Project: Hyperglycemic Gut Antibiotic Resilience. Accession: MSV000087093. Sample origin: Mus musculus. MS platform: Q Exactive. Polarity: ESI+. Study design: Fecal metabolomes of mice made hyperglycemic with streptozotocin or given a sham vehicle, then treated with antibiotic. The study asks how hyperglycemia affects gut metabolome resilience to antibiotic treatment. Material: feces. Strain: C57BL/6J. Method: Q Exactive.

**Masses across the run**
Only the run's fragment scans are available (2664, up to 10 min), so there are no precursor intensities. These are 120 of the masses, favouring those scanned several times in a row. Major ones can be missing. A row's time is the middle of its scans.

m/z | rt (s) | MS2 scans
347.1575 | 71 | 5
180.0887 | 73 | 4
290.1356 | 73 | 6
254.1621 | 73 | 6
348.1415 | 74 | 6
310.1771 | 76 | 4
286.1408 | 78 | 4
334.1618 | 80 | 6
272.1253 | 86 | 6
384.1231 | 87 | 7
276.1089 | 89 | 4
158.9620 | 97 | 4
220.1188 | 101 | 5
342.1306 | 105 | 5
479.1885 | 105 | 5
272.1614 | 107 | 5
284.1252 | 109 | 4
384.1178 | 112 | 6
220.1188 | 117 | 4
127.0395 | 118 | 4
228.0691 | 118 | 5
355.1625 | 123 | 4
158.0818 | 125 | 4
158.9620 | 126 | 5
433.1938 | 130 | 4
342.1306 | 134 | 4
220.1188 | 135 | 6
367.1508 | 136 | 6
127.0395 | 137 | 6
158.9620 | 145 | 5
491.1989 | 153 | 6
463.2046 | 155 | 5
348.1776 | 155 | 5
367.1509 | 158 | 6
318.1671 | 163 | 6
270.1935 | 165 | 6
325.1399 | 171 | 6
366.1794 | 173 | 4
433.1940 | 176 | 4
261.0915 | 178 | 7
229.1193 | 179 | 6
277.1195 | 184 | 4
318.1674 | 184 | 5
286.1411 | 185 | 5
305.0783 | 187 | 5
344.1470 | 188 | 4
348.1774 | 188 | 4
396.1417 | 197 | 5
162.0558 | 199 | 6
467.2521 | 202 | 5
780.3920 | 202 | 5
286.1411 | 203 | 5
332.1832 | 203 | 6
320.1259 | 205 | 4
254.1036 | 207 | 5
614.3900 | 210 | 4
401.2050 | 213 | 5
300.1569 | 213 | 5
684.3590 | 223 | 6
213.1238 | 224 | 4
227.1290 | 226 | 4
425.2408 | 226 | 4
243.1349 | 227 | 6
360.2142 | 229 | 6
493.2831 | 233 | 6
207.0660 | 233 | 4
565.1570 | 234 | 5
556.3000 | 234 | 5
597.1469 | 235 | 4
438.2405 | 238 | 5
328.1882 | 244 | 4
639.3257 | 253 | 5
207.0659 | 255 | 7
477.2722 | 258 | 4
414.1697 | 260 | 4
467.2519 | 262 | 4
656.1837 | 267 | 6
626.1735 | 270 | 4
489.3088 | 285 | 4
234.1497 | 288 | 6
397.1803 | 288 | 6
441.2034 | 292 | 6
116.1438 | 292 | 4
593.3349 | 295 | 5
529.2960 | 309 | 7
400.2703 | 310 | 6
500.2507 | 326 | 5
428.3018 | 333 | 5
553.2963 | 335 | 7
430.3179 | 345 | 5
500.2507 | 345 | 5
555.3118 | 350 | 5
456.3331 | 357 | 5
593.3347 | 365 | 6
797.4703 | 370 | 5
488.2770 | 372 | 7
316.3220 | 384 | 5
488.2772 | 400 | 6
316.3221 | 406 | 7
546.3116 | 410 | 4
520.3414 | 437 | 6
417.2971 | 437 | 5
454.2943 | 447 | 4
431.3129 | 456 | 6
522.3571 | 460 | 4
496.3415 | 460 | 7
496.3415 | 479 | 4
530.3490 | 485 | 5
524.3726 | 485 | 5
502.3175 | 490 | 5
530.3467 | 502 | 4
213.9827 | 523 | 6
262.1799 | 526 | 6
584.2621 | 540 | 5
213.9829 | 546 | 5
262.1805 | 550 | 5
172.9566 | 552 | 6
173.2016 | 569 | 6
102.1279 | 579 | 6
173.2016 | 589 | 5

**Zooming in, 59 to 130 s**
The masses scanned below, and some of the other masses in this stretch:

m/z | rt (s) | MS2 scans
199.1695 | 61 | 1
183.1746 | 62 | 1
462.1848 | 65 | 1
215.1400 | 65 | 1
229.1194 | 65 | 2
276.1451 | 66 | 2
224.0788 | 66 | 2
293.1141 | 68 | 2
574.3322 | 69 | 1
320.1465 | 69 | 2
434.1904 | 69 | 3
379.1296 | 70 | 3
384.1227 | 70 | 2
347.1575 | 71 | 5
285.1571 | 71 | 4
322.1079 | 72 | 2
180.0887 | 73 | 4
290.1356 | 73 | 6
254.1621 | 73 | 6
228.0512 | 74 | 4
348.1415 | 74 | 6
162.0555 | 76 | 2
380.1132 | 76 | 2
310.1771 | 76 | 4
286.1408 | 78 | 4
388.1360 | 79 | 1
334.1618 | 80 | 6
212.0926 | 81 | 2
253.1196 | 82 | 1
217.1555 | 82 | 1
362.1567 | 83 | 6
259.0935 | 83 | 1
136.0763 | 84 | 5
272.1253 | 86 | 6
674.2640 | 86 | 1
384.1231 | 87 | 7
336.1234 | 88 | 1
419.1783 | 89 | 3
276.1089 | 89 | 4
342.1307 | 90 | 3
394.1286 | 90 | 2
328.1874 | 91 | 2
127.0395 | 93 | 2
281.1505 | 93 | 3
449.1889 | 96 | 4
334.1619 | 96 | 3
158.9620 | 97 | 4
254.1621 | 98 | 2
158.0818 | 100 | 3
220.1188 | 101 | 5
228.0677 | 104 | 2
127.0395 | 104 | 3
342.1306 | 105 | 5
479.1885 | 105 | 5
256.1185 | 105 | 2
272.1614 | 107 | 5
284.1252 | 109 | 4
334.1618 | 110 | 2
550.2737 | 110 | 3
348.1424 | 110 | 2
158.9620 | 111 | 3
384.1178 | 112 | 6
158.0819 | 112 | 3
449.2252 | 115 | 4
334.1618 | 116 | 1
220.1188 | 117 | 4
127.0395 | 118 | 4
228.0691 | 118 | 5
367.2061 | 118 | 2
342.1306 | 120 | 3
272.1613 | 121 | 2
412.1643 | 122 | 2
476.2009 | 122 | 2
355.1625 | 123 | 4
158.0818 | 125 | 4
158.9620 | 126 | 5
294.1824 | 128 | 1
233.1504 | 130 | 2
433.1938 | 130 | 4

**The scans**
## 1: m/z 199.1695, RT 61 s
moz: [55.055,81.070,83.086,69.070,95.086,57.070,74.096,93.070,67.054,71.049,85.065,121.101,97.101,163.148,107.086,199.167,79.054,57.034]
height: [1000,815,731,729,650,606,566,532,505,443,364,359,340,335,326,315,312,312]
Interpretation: Ion C12H23O2+, likely [M+H]+ of C12H22O2; structure open. Estimated probability 0.75.
Fragment ions:
  55.055 = C4H7+ (C8H16O2 lost)
  57.034 = C3H5O+ (C9H18O lost)
  57.070 = C4H9+ (C8H14O2 lost)
  67.054 = C5H7+ (C7H16O2 lost)
  69.070 = C5H9+ (C7H14O2 lost)
  71.049 = C4H7O+ (C8H16O lost)
  79.054 = C6H7+
  81.070 = C6H9+ (C6H14O2 lost)
  83.086 = C6H11+ (C6H12O2 lost)
  85.065 = C5H9O+ (C7H14O lost)
  93.070 = C7H9+
  95.086 = C7H11+ (C5H12O2 lost)
  97.101 = C7H13+ (C5H10O2 lost)
  107.086 = C8H11+
  121.101 = C9H13+
  163.148 = C12H19+ (2 H2O lost)

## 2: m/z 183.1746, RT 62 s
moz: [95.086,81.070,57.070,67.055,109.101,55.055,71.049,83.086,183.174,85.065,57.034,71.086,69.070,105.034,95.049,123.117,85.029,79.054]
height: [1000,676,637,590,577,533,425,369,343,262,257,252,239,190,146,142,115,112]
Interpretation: Ion C12H23O+, likely [M+H]+ of C12H22O; structure open. Estimated probability 0.90.
Fragment ions:
  55.055 = C4H7+ (C8H16O lost)
  57.034 = C3H5O+ (C9H18 lost)
  57.070 = C4H9+ (C8H14O lost)
  67.055 = C5H7+ (C7H16O lost)
  69.070 = C5H9+ (C7H14O lost)
  71.049 = C4H7O+ (C8H16 lost)
  71.086 = C5H11+ (C7H12O lost)
  79.054 = C6H7+
  81.070 = C6H9+ (C6H14O lost)
  83.086 = C6H11+ (C6H12O lost)
  85.065 = C5H9O+ (C7H14 lost)
  95.086 = C7H11+ (C5H12O lost)
  109.101 = C8H13+ (C4H10O lost)
  123.117 = C9H15+ (C3H8O lost)
  183.174 = C12H23O+ (precursor)

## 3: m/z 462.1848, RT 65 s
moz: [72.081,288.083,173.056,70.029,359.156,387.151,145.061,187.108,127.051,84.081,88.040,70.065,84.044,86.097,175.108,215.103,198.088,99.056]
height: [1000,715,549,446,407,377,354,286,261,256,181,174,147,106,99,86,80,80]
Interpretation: Ion C17H28N5O10+, likely [M+H]+ of C17H27N5O10; structure open. Estimated probability 0.99.
Fragment ions:
  70.029 = C3H4NO+
  70.065 = C4H8N+
  72.081 = C4H10N+
  84.044 = C4H6NO+
  84.081 = C5H10N+
  86.097 = C5H12N+
  88.040 = C3H6NO2+
  99.056 = C4H7N2O+
  127.051 = C5H7N2O2+
  145.061 = C5H9N2O3+
  173.056 = C6H9N2O4+
  175.108 = C7H15N2O3+
  187.108 = C8H15N2O3+
  198.088 = C8H12N3O3+
  215.103 = C9H15N2O4+
  288.083 = C10H14N3O7+ (C7H14N2O3 lost)
  359.156 = C14H23N4O7+ (C3H5NO3 lost)
  387.151 = C15H23N4O8+ (C2H5NO2 lost)

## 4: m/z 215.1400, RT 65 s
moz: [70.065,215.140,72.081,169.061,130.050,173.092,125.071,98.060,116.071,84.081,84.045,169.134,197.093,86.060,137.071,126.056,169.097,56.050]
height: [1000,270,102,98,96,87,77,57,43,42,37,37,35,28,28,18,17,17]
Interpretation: C10H18N2O3, [M+H]+: H-Pro-Val-OH or an isomer (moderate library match). CC(C)C(NC(=O)C1CCCN1)C(=O)O.
Fragment ions:
  70.065 = C4H8N+ (C6H11NO3 lost)
  72.081 = C4H10N+ (C6H9NO3 lost)
  84.045 = C4H6NO+ (C6H13NO2 lost)
  84.081 = C5H10N+ (C5H9NO3 lost)
  116.071 = C5H10NO2+ (C5H9NO lost)
  169.134 = C9H17N2O+ (CH2O2 lost)
  215.140 = C10H19N2O3+ (precursor)

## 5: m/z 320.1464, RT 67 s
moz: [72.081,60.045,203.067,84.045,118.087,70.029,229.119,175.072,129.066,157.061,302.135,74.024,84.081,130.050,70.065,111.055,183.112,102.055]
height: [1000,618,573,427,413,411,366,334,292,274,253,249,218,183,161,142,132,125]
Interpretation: Ion C12H22N3O7+, likely [M+H]+ of C12H21N3O7; structure open. Estimated probability 0.98.
Fragment ions:
  60.045 = C2H6NO+
  70.029 = C3H4NO+
  70.065 = C4H8N+
  72.081 = C4H10N+
  74.024 = C2H4NO2+
  84.045 = C4H6NO+
  84.081 = C5H10N+
  102.055 = C4H8NO2+
  111.055 = C5H7N2O+
  118.087 = C5H12NO2+
  129.066 = C5H9N2O2+ (C7H13NO5 lost)
  130.050 = C5H8NO3+ (C7H14N2O4 lost)
  157.061 = C6H9N2O3+ (C6H13NO4 lost)
  175.072 = C6H11N2O4+ (C6H11NO3 lost)
  183.112 = C9H15N2O2+ (C3H7NO5 lost)
  203.067 = C7H11N2O5+ (C5H11NO2 lost)
  229.119 = C10H17N2O4+ (C2H5NO3 lost)
  302.135 = C12H20N3O6+ (H2O lost)

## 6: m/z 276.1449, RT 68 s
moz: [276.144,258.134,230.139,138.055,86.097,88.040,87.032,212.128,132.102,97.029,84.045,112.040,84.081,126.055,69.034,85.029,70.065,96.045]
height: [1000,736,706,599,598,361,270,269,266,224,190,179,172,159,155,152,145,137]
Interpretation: Composition C12H22NO6+; not identified further. Estimated probability 1.00. Likely class: Carboxylic acids and derivatives.
Possible structures for C12H23NO7 [M+H-H2O]+ (probability):
  0.25 CC(C)CC(NC(C=O)C(O)C(O)C(O)CO)C(=O)O
  0.06 CC(C)CC(NCC(=O)C(O)C(O)C(O)CO)C(=O)O
  0.69 not listed
Fragment ions:
  69.034 = C4H5O+
  70.065 = C4H8N+
  84.045 = C4H6NO+ (C8H16O5 lost)
  84.081 = C5H10N+ (C7H12O6 lost)
  85.029 = C4H5O2+ (C8H17NO4 lost)
  86.097 = C5H12N+ (C7H10O6 lost)
  88.040 = C3H6NO2+ (C9H16O4 lost)
  96.045 = C5H6NO+ (C7H16O5 lost)
  97.029 = C5H5O2+ (C7H17NO4 lost)
  112.040 = C5H6NO2+ (C7H16O4 lost)
  126.055 = C6H8NO2+ (C6H14O4 lost)
  132.102 = C6H14NO2+ (C6H8O4 lost)
  138.055 = C7H8NO2+
  212.128 = C11H18NO3+ (CH2O2 + H2O lost)
  230.139 = C11H20NO4+ (CH2O2 lost)
  258.134 = C12H20NO5+ (H2O lost)
  276.144 = C12H22NO6+ (precursor)

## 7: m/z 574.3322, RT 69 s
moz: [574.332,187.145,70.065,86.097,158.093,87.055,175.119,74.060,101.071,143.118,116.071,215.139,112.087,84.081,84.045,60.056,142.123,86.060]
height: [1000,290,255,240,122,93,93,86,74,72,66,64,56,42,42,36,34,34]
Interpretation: Ion C23H44N9O8+, likely [M+H]+ of C23H43N9O8; structure open. Estimated probability 0.98.
Possible structures for C23H43N9O8 [M+H]+ (probability):
  0.13 CC(C)CC(NC(=O)C(N)C(C)O)C(=O)NC(CC(N)=O)C(=O)NC(C)C(=O)NC(CCCNC(=N)N)C(=O)O (in silico)
  0.87 not listed
Fragment ions:
  70.065 = C4H8N+
  74.060 = C3H8NO+
  84.045 = C4H6NO+
  84.081 = C5H10N+
  86.060 = C4H8NO+
  86.097 = C5H12N+
  87.055 = C3H7N2O+
  101.071 = C4H9N2O+
  112.087 = C5H10N3+
  116.071 = C5H10NO2+
  142.123 = C8H16NO+
  143.118 = C7H15N2O+
  158.093 = C6H12N3O2+
  175.119 = C6H15N4O2+
  187.145 = C9H19N2O2+
  215.139 = C10H19N2O3+
  574.332 = C23H44N9O8+ (precursor)

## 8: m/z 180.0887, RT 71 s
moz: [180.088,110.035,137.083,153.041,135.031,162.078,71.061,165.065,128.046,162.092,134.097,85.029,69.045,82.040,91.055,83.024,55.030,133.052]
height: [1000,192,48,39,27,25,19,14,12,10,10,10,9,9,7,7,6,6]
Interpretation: Tentatively CN(C)c1nc2nc[nH]c2c(=O)[nH]1 (C7H9N5O, [M+H]+). Estimated probability 0.63.
Possible structures for C7H9N5O [M+H]+ (probability):
  0.63 CN(C)c1nc2nc[nH]c2c(=O)[nH]1
  0.37 not listed
Fragment ions:
  69.045 = C3H5N2+ (C4H5N3O lost)
  71.061 = C3H7N2+ (C4H3N3O lost)
  82.040 = C3H4N3+ (C4H6N2O lost)
  110.035 = C4H4N3O+ (C3H6N2 lost)
  135.031 = C5H3N4O+ (C2H7N lost)
  137.083 = C6H9N4+ (HNCO lost)
  162.078 = C7H8N5+ (H2O lost)
  180.088 = C7H10N5O+ (precursor)

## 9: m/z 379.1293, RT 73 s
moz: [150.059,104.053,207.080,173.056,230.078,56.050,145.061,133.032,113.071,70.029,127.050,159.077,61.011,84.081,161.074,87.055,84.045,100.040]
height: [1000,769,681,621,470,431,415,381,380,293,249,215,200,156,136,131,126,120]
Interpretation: Ion C13H23N4O7S+, likely [M+H]+ of C13H22N4O7S; structure open. Estimated probability 0.99.
Fragment ions:
  56.050 = C3H6N+
  61.011 = C2H5S+
  70.029 = C3H4NO+
  84.045 = C4H6NO+
  84.081 = C5H10N+
  87.055 = C3H7N2O+
  100.040 = C4H6NO2+
  104.053 = C4H10NS+
  113.071 = C5H9N2O+
  127.050 = C5H7N2O2+
  133.032 = C5H9O2S+
  145.061 = C5H9N2O3+
  150.059 = C5H12NO2S+
  159.077 = C6H11N2O3+
  161.074 = C6H13N2OS+
  173.056 = C6H9N2O4+
  207.080 = C7H15N2O3S+ (C6H8N2O4 lost)
  230.078 = C8H12N3O5+ (C5H11NO2S lost)

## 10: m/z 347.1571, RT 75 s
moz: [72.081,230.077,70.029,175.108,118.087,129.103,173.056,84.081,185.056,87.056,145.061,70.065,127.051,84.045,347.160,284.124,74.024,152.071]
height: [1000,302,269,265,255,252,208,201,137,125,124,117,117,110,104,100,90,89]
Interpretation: Ion C13H23N4O7+, likely [M+H]+ of C13H22N4O7; structure open. Estimated probability 0.98.
Possible structures for C13H22N4O7 [M+H]+ (probability):
  0.17 CC(C)C(NC(=O)CNC(=O)C(CC(=O)O)NC(=O)CN)C(=O)O (in silico)
  0.83 not listed
Fragment ions:
  70.029 = C3H4NO+
  70.065 = C4H8N+
  72.081 = C4H10N+
  74.024 = C2H4NO2+
  84.045 = C4H6NO+
  84.081 = C5H10N+
  87.056 = C3H7N2O+
  118.087 = C5H12NO2+
  127.051 = C5H7N2O2+
  129.103 = C6H13N2O+
  145.061 = C5H9N2O3+
  152.071 = C8H10NO2+ (C5H13N3O5 lost)
  173.056 = C6H9N2O4+ (C7H14N2O3 lost)
  175.108 = C7H15N2O3+ (C6H8N2O4 lost)
  185.056 = C7H9N2O4+ (C6H14N2O3 lost)
  230.077 = C8H12N3O5+ (C5H11NO2 lost)
  284.124 = C12H18N3O5+ (CH5NO2 lost)
  347.160 = C13H23N4O7+ (precursor)

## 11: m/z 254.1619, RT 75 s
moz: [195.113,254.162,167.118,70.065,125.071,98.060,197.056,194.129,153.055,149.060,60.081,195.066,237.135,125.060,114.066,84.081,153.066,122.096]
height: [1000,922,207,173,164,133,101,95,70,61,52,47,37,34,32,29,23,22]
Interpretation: Ion C11H20N5O2+, likely [M+H]+ of C11H19N5O2; structure open. Estimated probability 0.99.
Possible structures for C11H19N5O2 [M+H]+ (probability):
  0.46 Verpacamide A, NC(N)=NCCCC1NC(=O)C2CCCN2C1=O
  0.54 not listed
Fragment ions:
  60.081 = C3H10N+ (C8H10N4O2 lost)
  70.065 = C4H8N+ (C7H12N4O2 lost)
  98.060 = C5H8NO+ (C6H12N4O lost)
  125.071 = C6H9N2O+ (C5H11N3O lost)
  167.118 = C9H15N2O+ (C2H5N3O lost)
  194.129 = C10H16N3O+ (CH4N2O lost)
  195.113 = C10H15N2O2+ (CH5N3 lost)
  254.162 = C11H20N5O2+ (precursor)

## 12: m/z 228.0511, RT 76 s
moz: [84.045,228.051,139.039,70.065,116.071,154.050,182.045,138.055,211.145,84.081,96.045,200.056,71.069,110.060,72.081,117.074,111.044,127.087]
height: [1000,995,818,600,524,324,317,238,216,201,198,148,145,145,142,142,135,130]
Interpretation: Tentative composition C9H10NO6+. Estimated probability 0.76.
Fragment ions:
  84.045 = C4H6NO+ (C5H4O5 lost)
  96.045 = C5H6NO+ (C4H4O5 lost)
  110.060 = C6H8NO+ (C3H2O5 lost)
  111.044 = C6H7O2+ (C3H3NO4 lost)
  138.055 = C7H8NO2+ (C2H2O4 lost)
  139.039 = C7H7O3+ (C2H3NO3 lost)
  154.050 = C7H8NO3+ (C2H2O3 lost)
  182.045 = C8H8NO4+ (CH2O2 lost)
  200.056 = C8H10NO5+ (CO lost)
  228.051 = C9H10NO6+ (precursor)

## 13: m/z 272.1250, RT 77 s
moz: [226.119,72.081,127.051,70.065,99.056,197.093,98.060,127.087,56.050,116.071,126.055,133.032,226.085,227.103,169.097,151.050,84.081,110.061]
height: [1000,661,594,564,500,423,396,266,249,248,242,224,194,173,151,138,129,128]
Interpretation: Ion C11H18N3O5+, likely [M+H]+ of C11H17N3O5; structure open. Estimated probability 0.79.
Fragment ions:
  56.050 = C3H6N+
  70.065 = C4H8N+
  72.081 = C4H10N+
  84.081 = C5H10N+ (C6H8N2O5 lost)
  98.060 = C5H8NO+ (C6H10N2O4 lost)
  99.056 = C4H7N2O+ (C7H11NO4 lost)
  110.061 = C6H8NO+ (C5H10N2O4 lost)
  116.071 = C5H10NO2+ (C6H8N2O3 lost)
  126.055 = C6H8NO2+ (C5H10N2O3 lost)
  127.051 = C5H7N2O2+ (C6H11NO3 lost)
  127.087 = C6H11N2O+ (C5H7NO4 lost)
  151.050 = C7H7N2O2+ (C4H11NO3 lost)
  169.097 = C8H13N2O2+ (C3H5NO3 lost)
  197.093 = C9H13N2O3+ (C2H5NO2 lost)
  226.119 = C10H16N3O3+ (CH2O2 lost)
  227.103 = C10H15N2O4+ (CH3NO lost)

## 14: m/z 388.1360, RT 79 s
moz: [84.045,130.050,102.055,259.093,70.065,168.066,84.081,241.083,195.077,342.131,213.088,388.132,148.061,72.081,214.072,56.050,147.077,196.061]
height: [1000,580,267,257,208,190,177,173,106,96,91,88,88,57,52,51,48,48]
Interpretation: Composition C15H22N3O9+; not identified further. Estimated probability 0.93.
Fragment ions:
  56.050 = C3H6N+
  70.065 = C4H8N+
  72.081 = C4H10N+
  84.045 = C4H6NO+
  84.081 = C5H10N+
  102.055 = C4H8NO2+
  130.050 = C5H8NO3+
  147.077 = C5H11N2O3+
  148.061 = C5H10NO4+
  168.066 = C8H10NO3+
  195.077 = C9H11N2O3+ (C6H11NO6 lost)
  196.061 = C9H10NO4+ (C6H12N2O5 lost)
  213.088 = C9H13N2O4+ (C6H9NO5 lost)
  214.072 = C9H12NO5+ (C6H10N2O4 lost)
  241.083 = C10H13N2O5+ (C5H9NO4 lost)
  259.093 = C10H15N2O6+ (C5H7NO3 lost)
  342.131 = C14H20N3O7+ (CH2O2 lost)
  388.132 = C15H22N3O9+ (precursor)

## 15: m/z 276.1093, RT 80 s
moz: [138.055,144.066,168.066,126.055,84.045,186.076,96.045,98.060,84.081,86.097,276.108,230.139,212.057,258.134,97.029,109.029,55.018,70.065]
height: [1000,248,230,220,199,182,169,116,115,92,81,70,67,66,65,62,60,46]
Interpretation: [M+H-H2O]+ of C11H19NO8, probably N-Acetylmuramic Acid, CC(=O)NC1C(O)OC(CO)C(O)C1OC(C)C(=O)O. Estimated probability 0.74.
Possible structures (probability):
  0.74 N-Acetylmuramic Acid, CC(=O)NC1C(O)OC(CO)C(O)C1OC(C)C(=O)O as [M+H-H2O]+
  0.13 CC(O)=NC1C2OCC(O2)C(O)C1OC(C)C(=O)O as [M+H]+
  0.13 not listed
Fragment ions:
  55.018 = C3H3O+
  70.065 = C4H8N+
  84.045 = C4H6NO+ (C7H12O6 lost)
  84.081 = C5H10N+ (C6H8O7 lost)
  86.097 = C5H12N+ (C6H6O7 lost)
  96.045 = C5H6NO+ (C6H12O6 lost)
  97.029 = C5H5O2+ (C6H13NO5 lost)
  98.060 = C5H8NO+ (C6H10O6 lost)
  109.029 = C6H5O2+ (C5H13NO5 lost)
  126.055 = C6H8NO2+ (C5H10O5 lost)
  138.055 = C7H8NO2+ (C4H10O5 lost)
  144.066 = C6H10NO3+ (C5H8O4 lost)
  168.066 = C8H10NO3+ (C3H8O4 lost)
  186.076 = C8H12NO4+ (C3H6O3 lost)
  212.057 = C9H10NO5+
  276.108 = C11H18NO7+ (precursor)

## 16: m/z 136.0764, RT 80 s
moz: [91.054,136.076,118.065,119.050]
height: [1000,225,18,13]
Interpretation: Composition C8H10NO+; not identified further. Estimated probability 1.00.
Fragment ions:
  91.054 = C7H7+ (CH3NO lost)
  136.076 = C8H10NO+ (precursor)

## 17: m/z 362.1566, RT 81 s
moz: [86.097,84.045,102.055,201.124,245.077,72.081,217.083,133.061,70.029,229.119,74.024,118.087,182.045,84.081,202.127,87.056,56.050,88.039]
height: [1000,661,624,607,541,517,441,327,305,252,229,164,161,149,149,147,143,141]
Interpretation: Ion C14H24N3O8+, likely [M+H]+ of C14H23N3O8; structure open. Estimated probability 0.98.
Possible structures for C14H23N3O8 [M+H]+ (probability):
  0.45 Asp-Glu-Val, CC(C)C(NC(=O)C(CCC(=O)O)NC(=O)C(N)CC(=O)O)C(=O)O
  0.55 not listed
Fragment ions:
  56.050 = C3H6N+
  70.029 = C3H4NO+
  72.081 = C4H10N+
  74.024 = C2H4NO2+
  84.045 = C4H6NO+
  84.081 = C5H10N+
  86.097 = C5H12N+
  87.056 = C3H7N2O+
  88.039 = C3H6NO2+
  102.055 = C4H8NO2+
  118.087 = C5H12NO2+
  133.061 = C4H9N2O3+
  182.045 = C8H8NO4+ (C6H16N2O4 lost)
  201.124 = C9H17N2O3+ (C5H7NO5 lost)
  217.083 = C8H13N2O5+ (C6H11NO3 lost)
  229.119 = C10H17N2O4+ (C4H7NO4 lost)
  245.077 = C9H13N2O6+ (C5H11NO2 lost)

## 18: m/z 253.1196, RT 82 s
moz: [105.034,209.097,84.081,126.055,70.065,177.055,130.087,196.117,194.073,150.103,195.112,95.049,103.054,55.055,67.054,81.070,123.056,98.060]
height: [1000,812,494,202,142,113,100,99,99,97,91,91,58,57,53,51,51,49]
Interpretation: Composition C12H17N2O4+; not identified further. Estimated probability 0.98.
Fragment ions:
  55.055 = C4H7+ (C8H10N2O4 lost)
  67.054 = C5H7+ (C7H10N2O4 lost)
  70.065 = C4H8N+ (C8H9NO4 lost)
  81.070 = C6H9+ (C6H8N2O4 lost)
  84.081 = C5H10N+ (C7H7NO4 lost)
  95.049 = C6H7O+ (C6H10N2O3 lost)
  98.060 = C5H8NO+ (C7H9NO3 lost)
  103.054 = C8H7+ (C4H10N2O4 lost)
  105.034 = C7H5O+ (C5H12N2O3 lost)
  123.056 = C6H7N2O+ (C6H10O3 lost)
  126.055 = C6H8NO2+ (C6H9NO2 lost)
  130.087 = C6H12NO2+ (C6H5NO2 lost)
  177.055 = C10H9O3+ (C2H8N2O lost)

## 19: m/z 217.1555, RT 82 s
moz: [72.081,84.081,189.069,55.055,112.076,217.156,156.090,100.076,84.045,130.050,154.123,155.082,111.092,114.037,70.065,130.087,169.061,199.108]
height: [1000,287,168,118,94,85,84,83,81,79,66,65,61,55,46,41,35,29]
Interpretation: Ion C10H21N2O3+, likely [M+H]+ of C10H20N2O3; structure open. Estimated probability 0.98. Likely class: Carboxylic acids and derivatives.
Possible structures for C10H20N2O3 [M+H]+ (probability):
  0.07 Valylvaline, CC(C)C(N)C(=O)NC(C(=O)O)C(C)C
  0.05 2-(5-aminopentanoylamino)-3-methylbutanoic acid, CC(C)C(NC(=O)CCCCN)C(=O)O
  0.88 not listed
Fragment ions:
  55.055 = C4H7+ (C6H14N2O3 lost)
  70.065 = C4H8N+ (C6H13NO3 lost)
  72.081 = C4H10N+ (C6H11NO3 lost)
  84.045 = C4H6NO+ (C6H15NO2 lost)
  84.081 = C5H10N+ (C5H11NO3 lost)
  100.076 = C5H10NO+ (C5H11NO2 lost)
  111.092 = C6H11N2+ (C4H10O3 lost)
  112.076 = C6H10NO+ (C4H11NO2 lost)
  130.050 = C5H8NO3+ (C5H13N lost)
  130.087 = C6H12NO2+ (C4H9NO lost)
  154.123 = C9H16NO+ (CH5NO2 lost)
  155.082 = C7H11N2O2+
  217.156 = C10H21N2O3+ (precursor)

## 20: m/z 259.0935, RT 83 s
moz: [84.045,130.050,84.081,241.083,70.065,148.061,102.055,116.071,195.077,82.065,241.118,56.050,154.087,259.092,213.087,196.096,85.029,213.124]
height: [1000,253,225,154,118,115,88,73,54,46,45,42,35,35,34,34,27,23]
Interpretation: Tentatively Glu-glu, NC(CCC(=O)O)C(=O)NC(CCC(=O)O)C(=O)O or a related isomer (C10H16N2O7, [M+H-H2O]+). Estimated probability 0.50.
Fragment ions:
  56.050 = C3H6N+
  70.065 = C4H8N+ (C6H7NO6 lost)
  82.065 = C5H8N+ (C5H7NO6 lost)
  84.045 = C4H6NO+ (C6H9NO5 lost)
  84.081 = C5H10N+ (C5H5NO6 lost)
  102.055 = C4H8NO2+ (C6H7NO4 lost)
  116.071 = C5H10NO2+ (C5H5NO4 lost)
  130.050 = C5H8NO3+ (C5H7NO3 lost)
  148.061 = C5H10NO4+ (C5H5NO2 lost)
  195.077 = C9H11N2O3+ (CH2O2 + H2O lost)
  241.083 = C10H13N2O5+ (H2O lost)
  259.092 = C10H15N2O6+ (precursor)

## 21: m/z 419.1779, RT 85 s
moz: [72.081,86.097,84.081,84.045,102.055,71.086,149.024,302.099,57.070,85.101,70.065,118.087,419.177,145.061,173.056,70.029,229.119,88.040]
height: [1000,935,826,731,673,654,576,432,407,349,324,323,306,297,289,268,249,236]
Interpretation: Ion C16H27N4O9+, likely [M+H]+ of C16H26N4O9; structure open. Estimated probability 0.93. Likely class: Polypeptides.
Fragment ions:
  57.070 = C4H9+
  70.029 = C3H4NO+
  70.065 = C4H8N+
  71.086 = C5H11+
  72.081 = C4H10N+
  84.045 = C4H6NO+
  84.081 = C5H10N+
  85.101 = C6H13+
  86.097 = C5H12N+
  88.040 = C3H6NO2+
  102.055 = C4H8NO2+
  118.087 = C5H12NO2+
  145.061 = C5H9N2O3+
  149.024 = C8H5O3+
  173.056 = C6H9N2O4+
  229.119 = C10H17N2O4+ (C6H10N2O5 lost)
  302.099 = C11H16N3O7+ (C5H11NO2 lost)
  419.177 = C16H27N4O9+ (precursor)

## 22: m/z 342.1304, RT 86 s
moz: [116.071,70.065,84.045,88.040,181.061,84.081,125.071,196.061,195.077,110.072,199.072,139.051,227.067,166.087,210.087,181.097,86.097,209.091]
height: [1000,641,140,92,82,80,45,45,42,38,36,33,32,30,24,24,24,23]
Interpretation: Ion C14H20N3O7+, likely [M+H]+ of C14H19N3O7; structure open. Estimated probability 0.90.
Possible structures (probability):
  0.21 O=C(O)CC(NC(=O)C1CCC(=O)N1)C(=O)N1CCCC1C(=O)O as [M+H]+ (in silico)
  0.03 Glu-Asp-Pro, NC(CCC(=O)O)C(=O)NC(CC(=O)O)C(=O)N1CCCC1C(=O)O as [M+H-H2O]+
  0.76 not listed
Fragment ions:
  70.065 = C4H8N+
  84.045 = C4H6NO+
  84.081 = C5H10N+
  88.040 = C3H6NO2+
  116.071 = C5H10NO2+
  125.071 = C6H9N2O+
  181.061 = C8H9N2O3+ (C6H11NO4 lost)
  195.077 = C9H11N2O3+ (C5H9NO4 lost)
  196.061 = C9H10NO4+ (C5H10N2O3 lost)

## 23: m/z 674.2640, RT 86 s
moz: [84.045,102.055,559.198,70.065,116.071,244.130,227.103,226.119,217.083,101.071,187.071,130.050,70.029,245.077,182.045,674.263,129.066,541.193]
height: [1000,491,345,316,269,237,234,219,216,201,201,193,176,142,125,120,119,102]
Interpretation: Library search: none. Formula: undetermined. Low-mass fragments fit 130.050 C5H8NO3+, 129.066 C5H9N2O2+, 116.071 C5H10NO2+, 102.055 C4H8NO2+, 101.071 C4H9N2O+, 84.045 C4H6NO+, 70.065 C4H8N+, 70.029 C3H4NO+. Commonly read as 84.045 (glutamate or glutamine fragment), 70.065 (proline immonium), though other structures fit.

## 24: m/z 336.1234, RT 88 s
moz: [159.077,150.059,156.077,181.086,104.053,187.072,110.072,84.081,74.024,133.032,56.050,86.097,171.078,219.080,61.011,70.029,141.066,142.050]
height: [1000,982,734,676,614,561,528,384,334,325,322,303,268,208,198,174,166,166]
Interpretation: Ion C12H22N3O6S+, likely [M+H]+ of C12H21N3O6S; structure open. Estimated probability 1.00.
Fragment ions:
  56.050 = C3H6N+
  61.011 = C2H5S+
  70.029 = C3H4NO+
  74.024 = C2H4NO2+
  84.081 = C5H10N+
  86.097 = C5H12N+
  104.053 = C4H10NS+
  110.072 = C5H8N3+
  133.032 = C5H9O2S+
  141.066 = C6H9N2O2+ (C6H13NO4S lost)
  142.050 = C6H8NO3+ (C6H14N2O3S lost)
  150.059 = C5H12NO2S+ (C7H10N2O4 lost)
  156.077 = C6H10N3O2+ (C6H12O4S lost)
  159.077 = C6H11N2O3+ (C6H11NO3S lost)
  171.078 = C7H11N2O3+ (C5H11NO3S lost)
  181.086 = C10H13O3+ (C2H9N3O3S lost)
  187.072 = C7H11N2O4+ (C5H11NO2S lost)
  219.080 = C8H15N2O3S+ (C4H7NO3 lost)

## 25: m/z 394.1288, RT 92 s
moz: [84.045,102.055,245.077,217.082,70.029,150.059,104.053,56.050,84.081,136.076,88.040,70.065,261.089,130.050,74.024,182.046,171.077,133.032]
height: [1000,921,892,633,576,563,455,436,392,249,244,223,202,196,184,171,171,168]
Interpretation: Tentatively Asp-Glu-Met, CSCCC(NC(=O)C(CCC(=O)O)NC(=O)C(N)CC(=O)O)C(=O)O or a related isomer (C14H23N3O8S, [M+H]+). Estimated probability 0.51.
Possible structures for C14H23N3O8S [M+H]+ (probability):
  0.13 Asp-Glu-Met, CSCCC(NC(=O)C(CCC(=O)O)NC(=O)C(N)CC(=O)O)C(=O)O
  0.87 not listed
Fragment ions:
  56.050 = C3H6N+
  70.029 = C3H4NO+
  70.065 = C4H8N+
  74.024 = C2H4NO2+
  84.045 = C4H6NO+
  84.081 = C5H10N+
  88.040 = C3H6NO2+
  102.055 = C4H8NO2+
  104.053 = C4H10NS+
  130.050 = C5H8NO3+
  133.032 = C5H9O2S+
  136.076 = C8H10NO+
  150.059 = C5H12NO2S+
  171.077 = C7H11N2O3+
  182.046 = C8H8NO4+
  217.082 = C8H13N2O5+ (C6H11NO3S lost)
  245.077 = C9H13N2O6+ (C5H11NO2S lost)
  261.089 = C13H13N2O4+

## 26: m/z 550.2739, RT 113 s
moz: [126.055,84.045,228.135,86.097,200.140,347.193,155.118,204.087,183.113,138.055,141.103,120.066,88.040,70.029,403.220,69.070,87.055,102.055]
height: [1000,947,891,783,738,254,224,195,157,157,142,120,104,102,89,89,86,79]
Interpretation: Ion C22H40N5O11+, likely [M+H]+ of C22H39N5O11; structure open. Estimated probability 1.00.
Possible structures for C22H39N5O11 [M+H]+ (probability):
  0.08 CCC(C)C(NC(=O)C(N)CC(=O)NC1OC(CO)C(O)C(O)C1NC(C)=O)C(=O)NC(C(=O)O)C(C)O (in silico)
  0.03 CCC(C)C(NC(=O)C(N)CC(N)=O)C(=O)NC(C(=O)O)C(C)OC1OC(CO)C(O)C(O)C1NC(C)=O (in silico)
  0.89 not listed
Fragment ions:
  69.070 = C5H9+
  70.029 = C3H4NO+
  84.045 = C4H6NO+
  86.097 = C5H12N+
  87.055 = C3H7N2O+
  88.040 = C3H6NO2+
  102.055 = C4H8NO2+
  120.066 = C4H10NO3+
  126.055 = C6H8NO2+
  138.055 = C7H8NO2+
  141.103 = C7H13N2O+
  155.118 = C8H15N2O+
  183.113 = C9H15N2O2+
  200.140 = C9H18N3O2+
  204.087 = C8H14NO5+
  228.135 = C10H18N3O3+
  347.193 = C14H27N4O6+

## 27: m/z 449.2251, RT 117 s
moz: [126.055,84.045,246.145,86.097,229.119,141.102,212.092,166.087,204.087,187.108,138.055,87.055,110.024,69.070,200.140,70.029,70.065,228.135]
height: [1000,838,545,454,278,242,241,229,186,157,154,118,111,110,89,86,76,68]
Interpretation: Ion C18H33N4O9+, likely [M+H]+ of C18H32N4O9; structure open. Estimated probability 0.99.
Possible structures for C18H32N4O9 [M+H]+ (probability):
  0.09 CCC(C)C(NC(=O)C(N)CC(=O)NC1OC(CO)C(O)C(O)C1NC(C)=O)C(=O)O (in silico)
  0.03 CC(=O)NC1C(NC(=O)CC(N)C(=O)NC(CC(C)C)C(=O)O)OC(CO)C(O)C1O (in silico)
  0.88 not listed
Fragment ions:
  69.070 = C5H9+
  70.029 = C3H4NO+
  70.065 = C4H8N+
  84.045 = C4H6NO+
  86.097 = C5H12N+
  87.055 = C3H7N2O+
  110.024 = C5H4NO2+
  126.055 = C6H8NO2+
  138.055 = C7H8NO2+
  141.102 = C7H13N2O+
  166.087 = C9H12NO2+
  187.108 = C8H15N2O3+
  200.140 = C9H18N3O2+
  204.087 = C8H14NO5+
  212.092 = C10H14NO4+
  228.135 = C10H18N3O3+
  229.119 = C10H17N2O4+
  246.145 = C10H20N3O4+

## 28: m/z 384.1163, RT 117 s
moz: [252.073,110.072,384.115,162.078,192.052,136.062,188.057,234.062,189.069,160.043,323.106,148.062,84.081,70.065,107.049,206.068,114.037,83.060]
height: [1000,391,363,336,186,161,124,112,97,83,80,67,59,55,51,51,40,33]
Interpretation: [M+H]+ of C14H17N5O8. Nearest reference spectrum S-N6-succinyladenosine, O=C(O)CC(Nc1ncnc2c1ncn2C1OC(CO)C(O)C1O)C(=O)O; the fit is partial, so an isomer is as likely.
Fragment ions:
  136.062 = C5H6N5+
  148.062 = C6H6N5+
  162.078 = C7H8N5+
  188.057 = C8H6N5O+ (C6H12O7 lost)
  192.052 = C7H6N5O2+ (C7H12O6 lost)
  206.068 = C8H8N5O2+ (C6H10O6 lost)
  252.073 = C9H10N5O4+ (C5H8O4 lost)
  384.115 = C14H18N5O8+ (precursor)

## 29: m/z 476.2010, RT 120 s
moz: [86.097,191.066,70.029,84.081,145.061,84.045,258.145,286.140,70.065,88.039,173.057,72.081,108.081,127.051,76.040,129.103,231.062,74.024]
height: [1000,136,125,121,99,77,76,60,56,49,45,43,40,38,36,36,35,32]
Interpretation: Ion C18H30N5O10+, likely [M+H]+ of C18H29N5O10; structure open. Estimated probability 0.97. Likely class: Polypeptides.
Fragment ions:
  70.029 = C3H4NO+
  70.065 = C4H8N+
  72.081 = C4H10N+
  84.045 = C4H6NO+
  84.081 = C5H10N+
  86.097 = C5H12N+
  88.039 = C3H6NO2+
  108.081 = C7H10N+
  145.061 = C5H9N2O3+
  173.057 = C6H9N2O4+
  191.066 = C6H11N2O5+
  258.145 = C11H20N3O4+
  286.140 = C12H20N3O5+ (C6H10N2O5 lost)

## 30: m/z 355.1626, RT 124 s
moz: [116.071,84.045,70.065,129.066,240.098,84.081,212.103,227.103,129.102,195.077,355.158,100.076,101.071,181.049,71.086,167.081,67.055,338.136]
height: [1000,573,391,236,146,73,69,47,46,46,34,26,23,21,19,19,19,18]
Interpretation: Ion C15H23N4O6+, likely [M+H]+ of C15H22N4O6; structure open. Estimated probability 0.99.
Possible structures for C15H22N4O6 [M+H]+ (probability):
  0.22 NC(=O)CCC(NC(=O)C1CCC(=O)N1)C(=O)N1CCCC1C(=O)O (in silico)
  0.78 not listed
Fragment ions:
  70.065 = C4H8N+
  84.045 = C4H6NO+
  84.081 = C5H10N+
  116.071 = C5H10NO2+
  129.066 = C5H9N2O2+
  129.102 = C6H13N2O+
  195.077 = C9H11N2O3+ (C6H12N2O3 lost)
  212.103 = C9H14N3O3+ (C6H9NO3 lost)
  227.103 = C10H15N2O4+ (C5H8N2O2 lost)
  240.098 = C10H14N3O4+ (C5H9NO2 lost)
  355.158 = C15H23N4O6+ (precursor)

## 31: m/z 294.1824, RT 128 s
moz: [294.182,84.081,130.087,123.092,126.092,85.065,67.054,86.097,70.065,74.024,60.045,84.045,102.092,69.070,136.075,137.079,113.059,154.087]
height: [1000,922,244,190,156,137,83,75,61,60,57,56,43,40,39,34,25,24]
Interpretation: Tentative composition C15H24N3O3+. Estimated probability 0.71. Likely class: Carboxylic acids and derivatives.
Fragment ions:
  60.045 = C2H6NO+
  67.054 = C5H7+
  69.070 = C5H9+
  70.065 = C4H8N+
  74.024 = C2H4NO2+
  84.045 = C4H6NO+
  84.081 = C5H10N+
  85.065 = C5H9O+
  86.097 = C5H12N+
  102.092 = C5H12NO+ (C10H12N2O2 lost)
  123.092 = C7H11N2+ (C8H13NO3 lost)
  126.092 = C7H12NO+ (C8H12N2O2 lost)
  130.087 = C6H12NO2+ (C9H12N2O lost)
  294.182 = C15H24N3O3+ (precursor)

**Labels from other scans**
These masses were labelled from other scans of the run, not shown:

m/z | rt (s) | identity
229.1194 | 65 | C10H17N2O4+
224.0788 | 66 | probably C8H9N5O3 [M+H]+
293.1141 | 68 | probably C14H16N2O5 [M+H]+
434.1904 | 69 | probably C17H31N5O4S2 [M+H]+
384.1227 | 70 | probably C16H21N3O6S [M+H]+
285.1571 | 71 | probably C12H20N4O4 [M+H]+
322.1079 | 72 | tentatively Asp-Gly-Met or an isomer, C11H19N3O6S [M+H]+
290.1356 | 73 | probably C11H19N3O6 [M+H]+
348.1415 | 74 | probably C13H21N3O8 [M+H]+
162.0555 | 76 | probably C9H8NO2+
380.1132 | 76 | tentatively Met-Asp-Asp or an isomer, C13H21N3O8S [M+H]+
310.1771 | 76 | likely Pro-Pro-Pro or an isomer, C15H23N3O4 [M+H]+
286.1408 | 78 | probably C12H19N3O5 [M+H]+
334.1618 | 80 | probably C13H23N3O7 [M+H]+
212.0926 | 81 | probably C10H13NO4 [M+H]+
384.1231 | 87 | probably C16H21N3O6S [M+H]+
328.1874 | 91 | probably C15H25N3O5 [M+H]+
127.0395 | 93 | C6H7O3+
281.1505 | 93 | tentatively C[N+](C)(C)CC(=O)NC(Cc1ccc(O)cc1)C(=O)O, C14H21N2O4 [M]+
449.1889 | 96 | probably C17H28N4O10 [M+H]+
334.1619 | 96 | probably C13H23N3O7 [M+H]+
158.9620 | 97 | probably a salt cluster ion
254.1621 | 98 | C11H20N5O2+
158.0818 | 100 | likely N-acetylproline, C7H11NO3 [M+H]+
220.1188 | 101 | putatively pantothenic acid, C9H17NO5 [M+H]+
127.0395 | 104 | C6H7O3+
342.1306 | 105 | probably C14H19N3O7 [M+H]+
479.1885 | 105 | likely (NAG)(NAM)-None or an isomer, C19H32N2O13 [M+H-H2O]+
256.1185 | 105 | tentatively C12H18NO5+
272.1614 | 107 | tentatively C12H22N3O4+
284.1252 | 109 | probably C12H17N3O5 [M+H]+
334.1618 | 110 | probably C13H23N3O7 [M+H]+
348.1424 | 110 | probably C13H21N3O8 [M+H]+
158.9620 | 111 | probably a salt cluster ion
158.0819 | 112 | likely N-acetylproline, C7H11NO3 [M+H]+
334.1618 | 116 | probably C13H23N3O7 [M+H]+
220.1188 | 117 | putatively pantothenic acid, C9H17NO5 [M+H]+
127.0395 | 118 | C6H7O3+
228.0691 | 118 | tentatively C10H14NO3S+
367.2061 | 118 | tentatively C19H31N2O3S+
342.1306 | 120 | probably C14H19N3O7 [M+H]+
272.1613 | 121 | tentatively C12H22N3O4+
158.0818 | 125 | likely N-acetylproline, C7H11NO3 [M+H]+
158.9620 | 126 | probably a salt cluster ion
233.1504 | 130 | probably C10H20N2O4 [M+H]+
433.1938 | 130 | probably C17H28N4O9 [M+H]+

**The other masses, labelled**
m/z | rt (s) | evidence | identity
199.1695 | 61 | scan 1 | probably C12H22O2 [M+H]+
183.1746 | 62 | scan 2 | probably C12H22O [M+H]+
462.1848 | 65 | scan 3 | probably C17H27N5O10 [M+H]+
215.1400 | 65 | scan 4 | tentatively H-Pro-Val-OH or an isomer, C10H18N2O3 [M+H]+
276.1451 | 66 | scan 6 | C12H22NO6+
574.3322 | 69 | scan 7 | probably C23H43N9O8 [M+H]+
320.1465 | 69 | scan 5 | probably C12H21N3O7 [M+H]+
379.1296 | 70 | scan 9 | probably C13H22N4O7S [M+H]+
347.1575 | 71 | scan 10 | probably C13H22N4O7 [M+H]+
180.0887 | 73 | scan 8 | tentatively CN(C)c1nc2nc[nH]c2c(=O)[nH]1, C7H9N5O [M+H]+
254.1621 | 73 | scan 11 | probably C11H19N5O2 [M+H]+
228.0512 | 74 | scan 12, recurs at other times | tentatively C9H10NO6+ (perhaps background, or a peak's tail)
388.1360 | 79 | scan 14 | C15H22N3O9+
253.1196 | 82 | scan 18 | C12H17N2O4+
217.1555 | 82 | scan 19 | probably C10H20N2O3 [M+H]+
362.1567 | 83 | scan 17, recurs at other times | probably C14H23N3O8 [M+H]+ (perhaps background, or a peak's tail)
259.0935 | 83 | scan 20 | tentatively Glu-glu or an isomer, C10H16N2O7 [M+H-H2O]+
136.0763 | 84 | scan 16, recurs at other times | C8H10NO+ (perhaps background, or a peak's tail)
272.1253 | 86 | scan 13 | probably C11H17N3O5 [M+H]+
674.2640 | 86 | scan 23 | unknown
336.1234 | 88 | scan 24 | probably C12H21N3O6S [M+H]+
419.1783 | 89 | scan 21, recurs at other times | probably C16H26N4O9 [M+H]+ (perhaps background, or a peak's tail)
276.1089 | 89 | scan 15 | likely N-Acetylmuramic Acid, C11H19NO8 [M+H-H2O]+
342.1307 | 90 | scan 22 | probably C14H19N3O7 [M+H]+
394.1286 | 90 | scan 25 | tentatively Asp-Glu-Met or an isomer, C14H23N3O8S [M+H]+
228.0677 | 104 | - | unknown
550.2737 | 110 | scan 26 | probably C22H39N5O11 [M+H]+
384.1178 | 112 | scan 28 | tentatively S-N6-succinyladenosine or an isomer, C14H17N5O8 [M+H]+
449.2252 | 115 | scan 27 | probably C18H32N4O9 [M+H]+
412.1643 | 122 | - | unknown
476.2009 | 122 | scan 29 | probably C18H29N5O10 [M+H]+
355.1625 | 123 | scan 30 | probably C15H22N4O6 [M+H]+
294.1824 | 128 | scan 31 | tentatively C15H24N3O3+